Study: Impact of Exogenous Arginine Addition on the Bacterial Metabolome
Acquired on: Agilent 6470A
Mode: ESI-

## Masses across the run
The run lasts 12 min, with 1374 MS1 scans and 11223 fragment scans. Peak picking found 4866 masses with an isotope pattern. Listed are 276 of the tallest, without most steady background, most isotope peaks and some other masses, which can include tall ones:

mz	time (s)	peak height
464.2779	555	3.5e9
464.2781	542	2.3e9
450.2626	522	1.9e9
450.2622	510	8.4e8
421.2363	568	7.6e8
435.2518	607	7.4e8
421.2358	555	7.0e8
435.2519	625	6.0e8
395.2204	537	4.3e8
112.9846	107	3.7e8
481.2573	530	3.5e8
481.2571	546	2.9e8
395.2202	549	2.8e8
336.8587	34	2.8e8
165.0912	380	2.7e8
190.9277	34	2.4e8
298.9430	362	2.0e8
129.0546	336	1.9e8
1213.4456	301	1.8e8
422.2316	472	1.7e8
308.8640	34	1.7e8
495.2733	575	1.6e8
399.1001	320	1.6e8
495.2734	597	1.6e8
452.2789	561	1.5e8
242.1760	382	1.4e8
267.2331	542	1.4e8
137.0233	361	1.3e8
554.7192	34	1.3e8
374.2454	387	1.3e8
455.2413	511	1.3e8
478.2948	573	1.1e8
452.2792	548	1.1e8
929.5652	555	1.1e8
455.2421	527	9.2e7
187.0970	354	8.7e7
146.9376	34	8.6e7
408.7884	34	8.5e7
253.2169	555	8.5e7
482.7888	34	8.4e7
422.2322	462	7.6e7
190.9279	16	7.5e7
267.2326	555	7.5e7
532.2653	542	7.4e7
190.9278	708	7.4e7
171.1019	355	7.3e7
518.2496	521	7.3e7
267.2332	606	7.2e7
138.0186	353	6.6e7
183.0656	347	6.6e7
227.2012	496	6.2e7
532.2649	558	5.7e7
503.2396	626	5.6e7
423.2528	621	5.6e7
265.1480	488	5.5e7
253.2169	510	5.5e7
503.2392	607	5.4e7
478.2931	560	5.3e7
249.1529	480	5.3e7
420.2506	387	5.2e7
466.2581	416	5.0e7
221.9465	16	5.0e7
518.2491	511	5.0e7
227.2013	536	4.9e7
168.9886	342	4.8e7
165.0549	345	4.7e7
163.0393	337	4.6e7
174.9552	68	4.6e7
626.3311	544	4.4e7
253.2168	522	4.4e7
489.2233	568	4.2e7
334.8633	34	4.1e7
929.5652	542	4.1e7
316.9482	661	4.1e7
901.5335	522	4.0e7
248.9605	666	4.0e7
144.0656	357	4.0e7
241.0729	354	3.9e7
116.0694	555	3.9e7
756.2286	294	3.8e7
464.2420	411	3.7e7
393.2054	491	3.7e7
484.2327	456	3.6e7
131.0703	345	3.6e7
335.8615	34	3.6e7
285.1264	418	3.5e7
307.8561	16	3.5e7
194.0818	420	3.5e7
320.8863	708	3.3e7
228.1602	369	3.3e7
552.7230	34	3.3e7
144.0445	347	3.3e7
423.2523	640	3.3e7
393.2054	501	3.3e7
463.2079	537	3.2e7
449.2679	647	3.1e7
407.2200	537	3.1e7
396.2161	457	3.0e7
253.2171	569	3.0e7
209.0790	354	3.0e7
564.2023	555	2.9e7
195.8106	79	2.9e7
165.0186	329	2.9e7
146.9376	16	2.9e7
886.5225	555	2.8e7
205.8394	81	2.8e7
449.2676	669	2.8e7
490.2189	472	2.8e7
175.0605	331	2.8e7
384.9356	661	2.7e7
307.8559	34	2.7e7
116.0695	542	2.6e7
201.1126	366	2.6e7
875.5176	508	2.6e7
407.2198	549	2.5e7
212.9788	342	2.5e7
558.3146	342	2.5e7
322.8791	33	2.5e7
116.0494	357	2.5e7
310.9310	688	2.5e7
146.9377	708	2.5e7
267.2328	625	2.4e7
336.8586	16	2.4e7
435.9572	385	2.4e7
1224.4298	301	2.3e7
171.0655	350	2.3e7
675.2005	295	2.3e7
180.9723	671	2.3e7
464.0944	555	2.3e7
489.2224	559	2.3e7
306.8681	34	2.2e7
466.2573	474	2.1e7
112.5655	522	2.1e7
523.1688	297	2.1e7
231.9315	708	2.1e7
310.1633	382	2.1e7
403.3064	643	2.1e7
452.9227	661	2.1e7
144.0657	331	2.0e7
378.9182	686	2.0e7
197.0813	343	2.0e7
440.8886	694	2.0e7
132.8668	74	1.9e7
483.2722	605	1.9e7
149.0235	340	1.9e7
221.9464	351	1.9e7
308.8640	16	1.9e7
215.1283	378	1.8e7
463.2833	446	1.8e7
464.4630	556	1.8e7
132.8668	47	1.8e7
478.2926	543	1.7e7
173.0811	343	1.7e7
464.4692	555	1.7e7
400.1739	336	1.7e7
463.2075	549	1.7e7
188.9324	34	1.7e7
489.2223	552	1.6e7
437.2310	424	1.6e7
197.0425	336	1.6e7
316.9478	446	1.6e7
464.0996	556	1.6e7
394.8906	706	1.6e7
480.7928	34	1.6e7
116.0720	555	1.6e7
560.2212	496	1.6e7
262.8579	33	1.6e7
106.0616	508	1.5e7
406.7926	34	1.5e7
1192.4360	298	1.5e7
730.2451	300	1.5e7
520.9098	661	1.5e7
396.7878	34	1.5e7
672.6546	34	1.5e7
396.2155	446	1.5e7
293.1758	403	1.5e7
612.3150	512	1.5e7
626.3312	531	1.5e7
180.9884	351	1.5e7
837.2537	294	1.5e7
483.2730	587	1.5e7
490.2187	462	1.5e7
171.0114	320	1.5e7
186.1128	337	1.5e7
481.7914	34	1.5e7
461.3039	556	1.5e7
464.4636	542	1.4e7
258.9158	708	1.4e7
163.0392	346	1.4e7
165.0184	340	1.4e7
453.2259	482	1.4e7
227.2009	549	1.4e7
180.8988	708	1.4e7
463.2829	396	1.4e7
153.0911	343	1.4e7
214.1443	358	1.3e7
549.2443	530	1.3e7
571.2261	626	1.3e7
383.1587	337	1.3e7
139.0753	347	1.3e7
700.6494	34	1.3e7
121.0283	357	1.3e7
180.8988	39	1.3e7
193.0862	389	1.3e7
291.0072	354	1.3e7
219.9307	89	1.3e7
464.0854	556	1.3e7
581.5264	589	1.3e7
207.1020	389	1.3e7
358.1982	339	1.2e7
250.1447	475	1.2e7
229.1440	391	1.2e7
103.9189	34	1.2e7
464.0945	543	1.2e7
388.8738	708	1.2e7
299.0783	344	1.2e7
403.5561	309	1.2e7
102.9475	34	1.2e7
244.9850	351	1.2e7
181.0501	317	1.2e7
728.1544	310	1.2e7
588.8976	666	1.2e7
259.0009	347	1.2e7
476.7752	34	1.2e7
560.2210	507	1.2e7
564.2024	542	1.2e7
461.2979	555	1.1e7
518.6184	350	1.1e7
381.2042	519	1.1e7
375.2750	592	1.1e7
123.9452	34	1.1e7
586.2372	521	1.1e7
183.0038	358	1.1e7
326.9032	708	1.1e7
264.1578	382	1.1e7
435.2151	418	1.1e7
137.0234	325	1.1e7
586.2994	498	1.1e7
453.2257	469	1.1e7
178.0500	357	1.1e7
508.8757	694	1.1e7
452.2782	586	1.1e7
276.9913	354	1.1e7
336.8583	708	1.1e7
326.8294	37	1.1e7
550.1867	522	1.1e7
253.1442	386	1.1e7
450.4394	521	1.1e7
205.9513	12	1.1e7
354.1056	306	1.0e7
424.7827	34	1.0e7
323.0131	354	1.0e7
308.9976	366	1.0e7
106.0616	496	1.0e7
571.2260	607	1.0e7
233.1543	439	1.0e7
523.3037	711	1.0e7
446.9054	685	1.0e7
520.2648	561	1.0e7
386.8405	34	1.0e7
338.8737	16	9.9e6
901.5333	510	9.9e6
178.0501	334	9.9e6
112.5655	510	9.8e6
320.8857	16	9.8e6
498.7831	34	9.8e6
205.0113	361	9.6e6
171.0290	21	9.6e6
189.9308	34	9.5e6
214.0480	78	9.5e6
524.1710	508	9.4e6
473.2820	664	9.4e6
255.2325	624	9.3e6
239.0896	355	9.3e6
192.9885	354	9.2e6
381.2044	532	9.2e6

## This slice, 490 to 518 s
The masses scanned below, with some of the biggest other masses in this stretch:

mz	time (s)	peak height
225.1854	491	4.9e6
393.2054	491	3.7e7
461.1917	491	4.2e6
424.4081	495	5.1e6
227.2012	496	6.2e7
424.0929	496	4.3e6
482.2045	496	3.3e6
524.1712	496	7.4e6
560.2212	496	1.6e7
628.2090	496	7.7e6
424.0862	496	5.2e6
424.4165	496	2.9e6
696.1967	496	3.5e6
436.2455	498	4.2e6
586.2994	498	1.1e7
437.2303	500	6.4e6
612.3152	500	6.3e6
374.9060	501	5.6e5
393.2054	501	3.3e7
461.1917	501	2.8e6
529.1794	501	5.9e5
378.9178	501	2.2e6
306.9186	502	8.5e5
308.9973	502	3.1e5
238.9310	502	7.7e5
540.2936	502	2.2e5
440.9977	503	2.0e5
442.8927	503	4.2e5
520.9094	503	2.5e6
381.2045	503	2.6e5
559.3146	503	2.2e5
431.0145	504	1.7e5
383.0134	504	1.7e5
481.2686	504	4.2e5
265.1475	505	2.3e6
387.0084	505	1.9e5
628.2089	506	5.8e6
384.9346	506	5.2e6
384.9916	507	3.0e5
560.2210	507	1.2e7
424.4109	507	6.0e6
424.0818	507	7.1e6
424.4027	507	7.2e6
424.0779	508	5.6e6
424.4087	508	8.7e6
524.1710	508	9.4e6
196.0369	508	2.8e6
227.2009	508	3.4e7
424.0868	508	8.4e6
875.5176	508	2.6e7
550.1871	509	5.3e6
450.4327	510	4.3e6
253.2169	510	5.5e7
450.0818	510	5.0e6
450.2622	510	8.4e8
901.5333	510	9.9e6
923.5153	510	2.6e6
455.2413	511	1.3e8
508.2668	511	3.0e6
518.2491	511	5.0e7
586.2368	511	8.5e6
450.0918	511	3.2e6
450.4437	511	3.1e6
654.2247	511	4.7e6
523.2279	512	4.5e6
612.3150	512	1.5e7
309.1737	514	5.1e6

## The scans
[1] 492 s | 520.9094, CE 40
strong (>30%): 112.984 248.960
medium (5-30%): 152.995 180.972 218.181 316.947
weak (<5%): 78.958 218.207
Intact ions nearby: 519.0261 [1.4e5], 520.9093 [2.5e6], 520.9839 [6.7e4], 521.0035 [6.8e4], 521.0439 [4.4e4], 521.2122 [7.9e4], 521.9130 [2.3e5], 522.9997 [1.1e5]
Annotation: Reads as inorganic or metal-containing ion.

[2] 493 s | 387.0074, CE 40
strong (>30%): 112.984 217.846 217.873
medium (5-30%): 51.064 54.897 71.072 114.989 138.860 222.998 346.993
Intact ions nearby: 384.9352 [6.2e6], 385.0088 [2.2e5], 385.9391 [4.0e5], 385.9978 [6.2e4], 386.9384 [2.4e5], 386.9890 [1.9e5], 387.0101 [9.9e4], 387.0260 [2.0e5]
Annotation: Reads as inorganic or metal-containing ion. The spectrum may be mixed.

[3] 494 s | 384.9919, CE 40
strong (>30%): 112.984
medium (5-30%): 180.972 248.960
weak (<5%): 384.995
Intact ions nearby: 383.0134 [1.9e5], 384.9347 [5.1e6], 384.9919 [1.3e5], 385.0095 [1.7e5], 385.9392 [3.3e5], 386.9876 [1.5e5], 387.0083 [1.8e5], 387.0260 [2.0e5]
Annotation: Reads as inorganic or metal-containing ion. The spectrum may be mixed.

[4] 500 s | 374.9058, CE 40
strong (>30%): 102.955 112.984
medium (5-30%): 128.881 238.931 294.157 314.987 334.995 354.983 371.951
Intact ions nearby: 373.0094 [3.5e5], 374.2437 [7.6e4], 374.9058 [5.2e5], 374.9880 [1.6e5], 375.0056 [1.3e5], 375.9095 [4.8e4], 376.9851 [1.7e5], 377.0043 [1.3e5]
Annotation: Likely salt cluster ion: C5H5O10ClNa5-. This scan alone may not settle the call.

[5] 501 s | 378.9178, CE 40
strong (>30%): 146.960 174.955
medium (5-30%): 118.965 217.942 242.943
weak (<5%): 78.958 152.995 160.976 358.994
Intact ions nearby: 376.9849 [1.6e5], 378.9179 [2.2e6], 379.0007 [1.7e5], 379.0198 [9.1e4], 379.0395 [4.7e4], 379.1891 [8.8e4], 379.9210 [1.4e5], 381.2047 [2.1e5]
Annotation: Reads as inorganic or metal-containing ion.

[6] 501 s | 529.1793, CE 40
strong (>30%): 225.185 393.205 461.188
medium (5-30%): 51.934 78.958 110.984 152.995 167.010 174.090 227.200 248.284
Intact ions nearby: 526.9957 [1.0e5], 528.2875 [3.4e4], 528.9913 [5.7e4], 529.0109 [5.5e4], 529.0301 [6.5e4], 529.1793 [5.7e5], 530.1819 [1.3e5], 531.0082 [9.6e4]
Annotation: Candidate ion formulas, none certain: C24H34O11P- 0.18; C31H30O6P- 0.10; C19H34N2O13P- 0.09. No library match.

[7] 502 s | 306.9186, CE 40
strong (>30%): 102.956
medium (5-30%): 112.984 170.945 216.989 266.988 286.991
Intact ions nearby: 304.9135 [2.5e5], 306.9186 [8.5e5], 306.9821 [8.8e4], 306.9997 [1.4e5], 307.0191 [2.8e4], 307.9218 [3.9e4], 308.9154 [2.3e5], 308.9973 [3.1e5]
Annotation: Reads as inorganic or metal-containing ion.

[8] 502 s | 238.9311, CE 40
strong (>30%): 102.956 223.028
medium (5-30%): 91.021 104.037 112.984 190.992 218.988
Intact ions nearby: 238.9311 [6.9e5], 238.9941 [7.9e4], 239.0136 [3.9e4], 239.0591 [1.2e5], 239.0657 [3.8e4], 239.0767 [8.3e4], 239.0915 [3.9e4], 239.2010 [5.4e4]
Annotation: Likely salt cluster ion: C3H3O6ClNa3-.

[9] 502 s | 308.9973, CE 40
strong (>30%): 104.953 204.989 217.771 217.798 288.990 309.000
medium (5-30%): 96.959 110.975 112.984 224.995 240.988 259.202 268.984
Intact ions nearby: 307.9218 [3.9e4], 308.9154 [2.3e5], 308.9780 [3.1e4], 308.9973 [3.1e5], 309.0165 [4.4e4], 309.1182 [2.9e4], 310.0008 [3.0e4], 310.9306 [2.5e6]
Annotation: Precursor loses HF to 288.990. Best ion formula, uncertain: C12H3F6O3-. Much of the strong signal is not assigned to this ion. The spectrum may be mixed.

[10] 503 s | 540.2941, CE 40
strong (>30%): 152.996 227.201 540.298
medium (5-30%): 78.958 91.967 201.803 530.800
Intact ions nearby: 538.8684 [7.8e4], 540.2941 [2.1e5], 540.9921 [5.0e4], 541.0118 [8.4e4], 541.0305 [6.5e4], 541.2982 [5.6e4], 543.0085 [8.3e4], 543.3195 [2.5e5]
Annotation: Candidate ion formulas, none certain: C24H47NO10P- 0.46. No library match.

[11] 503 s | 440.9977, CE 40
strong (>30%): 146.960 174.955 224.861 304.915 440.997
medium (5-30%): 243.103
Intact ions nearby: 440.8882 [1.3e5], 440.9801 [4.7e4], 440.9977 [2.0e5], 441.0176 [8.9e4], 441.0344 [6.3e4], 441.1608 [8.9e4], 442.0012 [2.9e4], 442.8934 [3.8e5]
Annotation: Reads as inorganic or metal-containing ion. The spectrum may be mixed.

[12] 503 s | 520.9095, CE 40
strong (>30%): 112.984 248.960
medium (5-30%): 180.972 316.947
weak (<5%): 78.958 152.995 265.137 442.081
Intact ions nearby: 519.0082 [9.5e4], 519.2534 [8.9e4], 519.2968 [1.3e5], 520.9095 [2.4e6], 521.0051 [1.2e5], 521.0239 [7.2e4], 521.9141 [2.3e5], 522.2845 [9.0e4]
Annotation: Reads as inorganic or metal-containing ion.

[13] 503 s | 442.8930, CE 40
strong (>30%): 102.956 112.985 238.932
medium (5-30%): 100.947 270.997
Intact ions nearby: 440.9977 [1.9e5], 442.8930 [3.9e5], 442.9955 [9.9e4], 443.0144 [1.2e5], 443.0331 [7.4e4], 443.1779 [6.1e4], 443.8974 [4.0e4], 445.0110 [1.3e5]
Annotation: Reads as inorganic or metal-containing ion.

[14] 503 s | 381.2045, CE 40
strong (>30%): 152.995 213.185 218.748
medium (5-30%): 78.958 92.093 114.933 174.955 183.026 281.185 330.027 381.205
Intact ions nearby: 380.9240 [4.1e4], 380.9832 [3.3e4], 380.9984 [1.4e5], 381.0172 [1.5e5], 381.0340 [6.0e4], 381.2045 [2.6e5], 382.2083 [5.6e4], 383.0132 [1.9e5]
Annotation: A weak lead: LPA 14:0, C17H35O7P, [M-H]-. This scan alone may not settle the call. The spectrum may be mixed.

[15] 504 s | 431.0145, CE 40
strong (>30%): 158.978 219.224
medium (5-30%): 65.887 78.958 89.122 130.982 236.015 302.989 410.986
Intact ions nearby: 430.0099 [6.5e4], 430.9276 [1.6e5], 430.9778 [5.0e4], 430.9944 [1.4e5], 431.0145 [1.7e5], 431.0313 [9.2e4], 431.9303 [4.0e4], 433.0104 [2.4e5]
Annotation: Reads as inorganic or metal-containing ion. This scan alone may not settle the call. The spectrum may be mixed.

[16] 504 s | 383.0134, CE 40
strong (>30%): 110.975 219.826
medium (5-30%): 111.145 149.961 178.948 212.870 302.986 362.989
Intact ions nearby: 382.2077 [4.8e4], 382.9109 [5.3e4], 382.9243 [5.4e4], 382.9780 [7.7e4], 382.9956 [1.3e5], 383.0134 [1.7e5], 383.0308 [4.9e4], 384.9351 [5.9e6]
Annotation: Reads as inorganic or metal-containing ion. The spectrum may be mixed.

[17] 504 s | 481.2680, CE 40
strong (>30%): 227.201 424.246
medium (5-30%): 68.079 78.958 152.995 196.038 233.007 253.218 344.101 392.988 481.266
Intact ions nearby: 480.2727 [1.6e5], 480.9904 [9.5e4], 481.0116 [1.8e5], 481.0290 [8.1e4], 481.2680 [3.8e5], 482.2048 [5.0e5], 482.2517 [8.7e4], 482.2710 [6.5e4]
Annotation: Likely formula C21H43N2O8P ([M-H]-, ion C21H42N2O8P-).
Ranked candidates for C21H43N2O8P [M-H]-: CCCCCCCCCCCCCC(=O)OCC(COP(=O)(O)OCCN)OC(=O)NC (in silico) 13% | CCCCCCCCCCCCCC(=O)OCC(COP(=O)(O)OCCN)OC(=O)CN (in silico) 7% | not listed 80%

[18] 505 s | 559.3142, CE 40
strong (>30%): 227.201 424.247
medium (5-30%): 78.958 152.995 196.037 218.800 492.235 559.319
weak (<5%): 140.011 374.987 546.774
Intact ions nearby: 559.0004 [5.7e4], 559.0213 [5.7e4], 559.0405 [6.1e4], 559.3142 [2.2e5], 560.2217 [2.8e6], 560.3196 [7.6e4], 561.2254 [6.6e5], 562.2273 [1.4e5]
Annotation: Candidate ion formulas, none certain: C32H48O6P- 0.14. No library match.

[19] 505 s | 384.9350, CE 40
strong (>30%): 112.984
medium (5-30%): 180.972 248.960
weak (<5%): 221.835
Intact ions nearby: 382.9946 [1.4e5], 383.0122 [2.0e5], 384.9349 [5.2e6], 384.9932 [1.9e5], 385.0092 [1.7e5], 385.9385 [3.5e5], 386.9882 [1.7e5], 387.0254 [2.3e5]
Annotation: Likely salt cluster ion: C6O6F9Na2-.

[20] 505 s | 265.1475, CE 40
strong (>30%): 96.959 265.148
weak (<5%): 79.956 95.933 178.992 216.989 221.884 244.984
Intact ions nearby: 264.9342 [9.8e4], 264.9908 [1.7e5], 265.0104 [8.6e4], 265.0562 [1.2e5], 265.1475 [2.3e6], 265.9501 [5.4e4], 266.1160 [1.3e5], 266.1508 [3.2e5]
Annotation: [M-H]- of C12H26O4S; probably Dodecyl sulfate, CCCCCCCCCCCCOS(=O)(=O)O or a near isomer. Class: Organic sulfuric acids and derivatives.

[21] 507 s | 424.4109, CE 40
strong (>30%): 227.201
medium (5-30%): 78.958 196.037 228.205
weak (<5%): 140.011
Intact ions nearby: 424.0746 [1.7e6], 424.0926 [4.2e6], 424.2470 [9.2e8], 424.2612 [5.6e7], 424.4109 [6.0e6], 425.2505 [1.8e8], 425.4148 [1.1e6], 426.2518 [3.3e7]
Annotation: Candidate ion formulas, none certain: C27H54NO2- 0.46. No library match. The spectrum may be mixed.

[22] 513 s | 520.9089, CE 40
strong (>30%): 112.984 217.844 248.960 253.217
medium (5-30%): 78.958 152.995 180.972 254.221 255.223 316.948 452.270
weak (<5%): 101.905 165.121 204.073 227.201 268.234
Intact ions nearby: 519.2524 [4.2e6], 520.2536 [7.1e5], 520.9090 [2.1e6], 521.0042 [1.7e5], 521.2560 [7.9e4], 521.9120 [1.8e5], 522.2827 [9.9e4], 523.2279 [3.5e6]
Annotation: Reads as inorganic or metal-containing ion. This scan alone may not settle the call.

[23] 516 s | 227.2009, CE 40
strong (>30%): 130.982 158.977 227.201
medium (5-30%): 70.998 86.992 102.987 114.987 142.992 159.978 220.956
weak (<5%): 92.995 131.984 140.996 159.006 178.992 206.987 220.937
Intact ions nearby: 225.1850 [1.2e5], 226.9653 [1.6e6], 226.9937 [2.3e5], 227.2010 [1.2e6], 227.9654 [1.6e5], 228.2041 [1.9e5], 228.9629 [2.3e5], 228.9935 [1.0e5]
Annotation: Best ion formula, uncertain: C14H27O2-. This scan alone may not settle the call. Much of the strong signal is not assigned to this ion. The spectrum may be mixed.

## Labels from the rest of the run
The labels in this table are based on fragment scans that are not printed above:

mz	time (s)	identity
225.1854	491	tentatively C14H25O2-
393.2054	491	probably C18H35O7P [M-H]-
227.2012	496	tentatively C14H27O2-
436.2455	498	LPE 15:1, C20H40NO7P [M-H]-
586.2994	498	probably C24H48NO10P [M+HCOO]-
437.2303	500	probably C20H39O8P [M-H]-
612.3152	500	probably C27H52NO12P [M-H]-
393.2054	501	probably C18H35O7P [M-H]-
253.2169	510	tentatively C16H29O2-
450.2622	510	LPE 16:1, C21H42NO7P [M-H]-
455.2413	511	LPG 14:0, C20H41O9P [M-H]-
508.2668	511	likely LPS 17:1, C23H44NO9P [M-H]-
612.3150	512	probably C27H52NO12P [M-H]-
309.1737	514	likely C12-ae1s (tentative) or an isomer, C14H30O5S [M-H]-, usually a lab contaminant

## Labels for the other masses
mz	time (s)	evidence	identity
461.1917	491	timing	probably [M-H+HCOONa]- of the molecule that gives 393.2054 (C18H35O7P)
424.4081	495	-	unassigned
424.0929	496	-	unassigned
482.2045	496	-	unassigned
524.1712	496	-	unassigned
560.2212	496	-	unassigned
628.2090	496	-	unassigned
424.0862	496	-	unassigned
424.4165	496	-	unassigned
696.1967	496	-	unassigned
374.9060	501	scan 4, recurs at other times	probably a salt cluster ion (perhaps background, or a peak's tail)
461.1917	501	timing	probably [M-H+HCOONa]- of the molecule that gives 393.2054 (C18H35O7P)
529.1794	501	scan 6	unassigned
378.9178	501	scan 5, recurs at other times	probably an inorganic or metal-containing ion (perhaps background, or a peak's tail)
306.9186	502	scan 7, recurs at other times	probably an inorganic or metal-containing ion (perhaps background, or a peak's tail)
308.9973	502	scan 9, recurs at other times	tentatively C12H3F6O3- (the spectrum may be mixed) (perhaps background, or a peak's tail)
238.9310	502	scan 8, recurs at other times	probably a salt cluster ion (perhaps background, or a peak's tail)
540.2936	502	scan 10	unassigned
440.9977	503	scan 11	probably an inorganic or metal-containing ion
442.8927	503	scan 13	probably an inorganic or metal-containing ion
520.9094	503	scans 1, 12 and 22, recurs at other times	probably an inorganic or metal-containing ion (perhaps background, or a peak's tail)
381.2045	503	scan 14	tentatively LPA 14:0, C17H35O7P [M-H]- (the spectrum may be mixed)
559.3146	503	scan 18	unassigned
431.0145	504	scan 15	probably an inorganic or metal-containing ion
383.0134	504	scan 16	probably an inorganic or metal-containing ion
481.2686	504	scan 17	probably C21H43N2O8P [M-H]-
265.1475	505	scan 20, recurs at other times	likely Dodecyl sulfate or an isomer, C12H26O4S [M-H]-, usually a lab contaminant (perhaps background, or a peak's tail)
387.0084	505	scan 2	probably an inorganic or metal-containing ion
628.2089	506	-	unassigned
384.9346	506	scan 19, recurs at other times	probably a salt cluster ion (perhaps background, or a peak's tail)
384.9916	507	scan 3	probably an inorganic or metal-containing ion
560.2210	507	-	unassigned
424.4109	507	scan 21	unassigned
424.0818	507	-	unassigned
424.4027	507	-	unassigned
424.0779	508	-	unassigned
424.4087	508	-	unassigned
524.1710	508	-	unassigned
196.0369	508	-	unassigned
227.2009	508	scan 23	tentatively C14H27O2- (the spectrum may be mixed)
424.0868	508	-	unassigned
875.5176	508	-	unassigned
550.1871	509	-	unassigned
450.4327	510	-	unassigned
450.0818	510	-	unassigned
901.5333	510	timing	probably [2M-H]- of the molecule that gives 450.2622 (LPE 16:1)
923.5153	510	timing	probably [2M+Na-2H]- of the molecule that gives 450.2622 (LPE 16:1)
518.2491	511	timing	probably [M-H+HCOONa]- of the molecule that gives 450.2622 (LPE 16:1)
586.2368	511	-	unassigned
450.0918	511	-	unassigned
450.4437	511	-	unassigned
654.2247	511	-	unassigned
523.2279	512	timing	probably [M-H+HCOONa]- of the molecule that gives 455.2413 (LPG 14:0)

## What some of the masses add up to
- At 491 s, 2 masses probably come from one molecule, C18H35O7P: 393.2054 [M-H]- and 461.1917 [M-H+HCOONa]-.
- At 501 s, 2 masses probably come from one molecule, C18H35O7P: 393.2054 [M-H]- and 461.1917 [M-H+HCOONa]-.
- At 510 s, 4 masses probably come from one molecule, LPE 16:1 (C21H42NO7P): 450.2622 [M-H]-, 518.2491 [M-H+HCOONa]-, 901.5333 [2M-H]- and 923.5153 [2M+Na-2H]-.
- At 511 s, 2 masses probably come from one molecule, LPG 14:0 (C20H41O9P): 455.2413 [M-H]- and 523.2279 [M-H+HCOONa]-.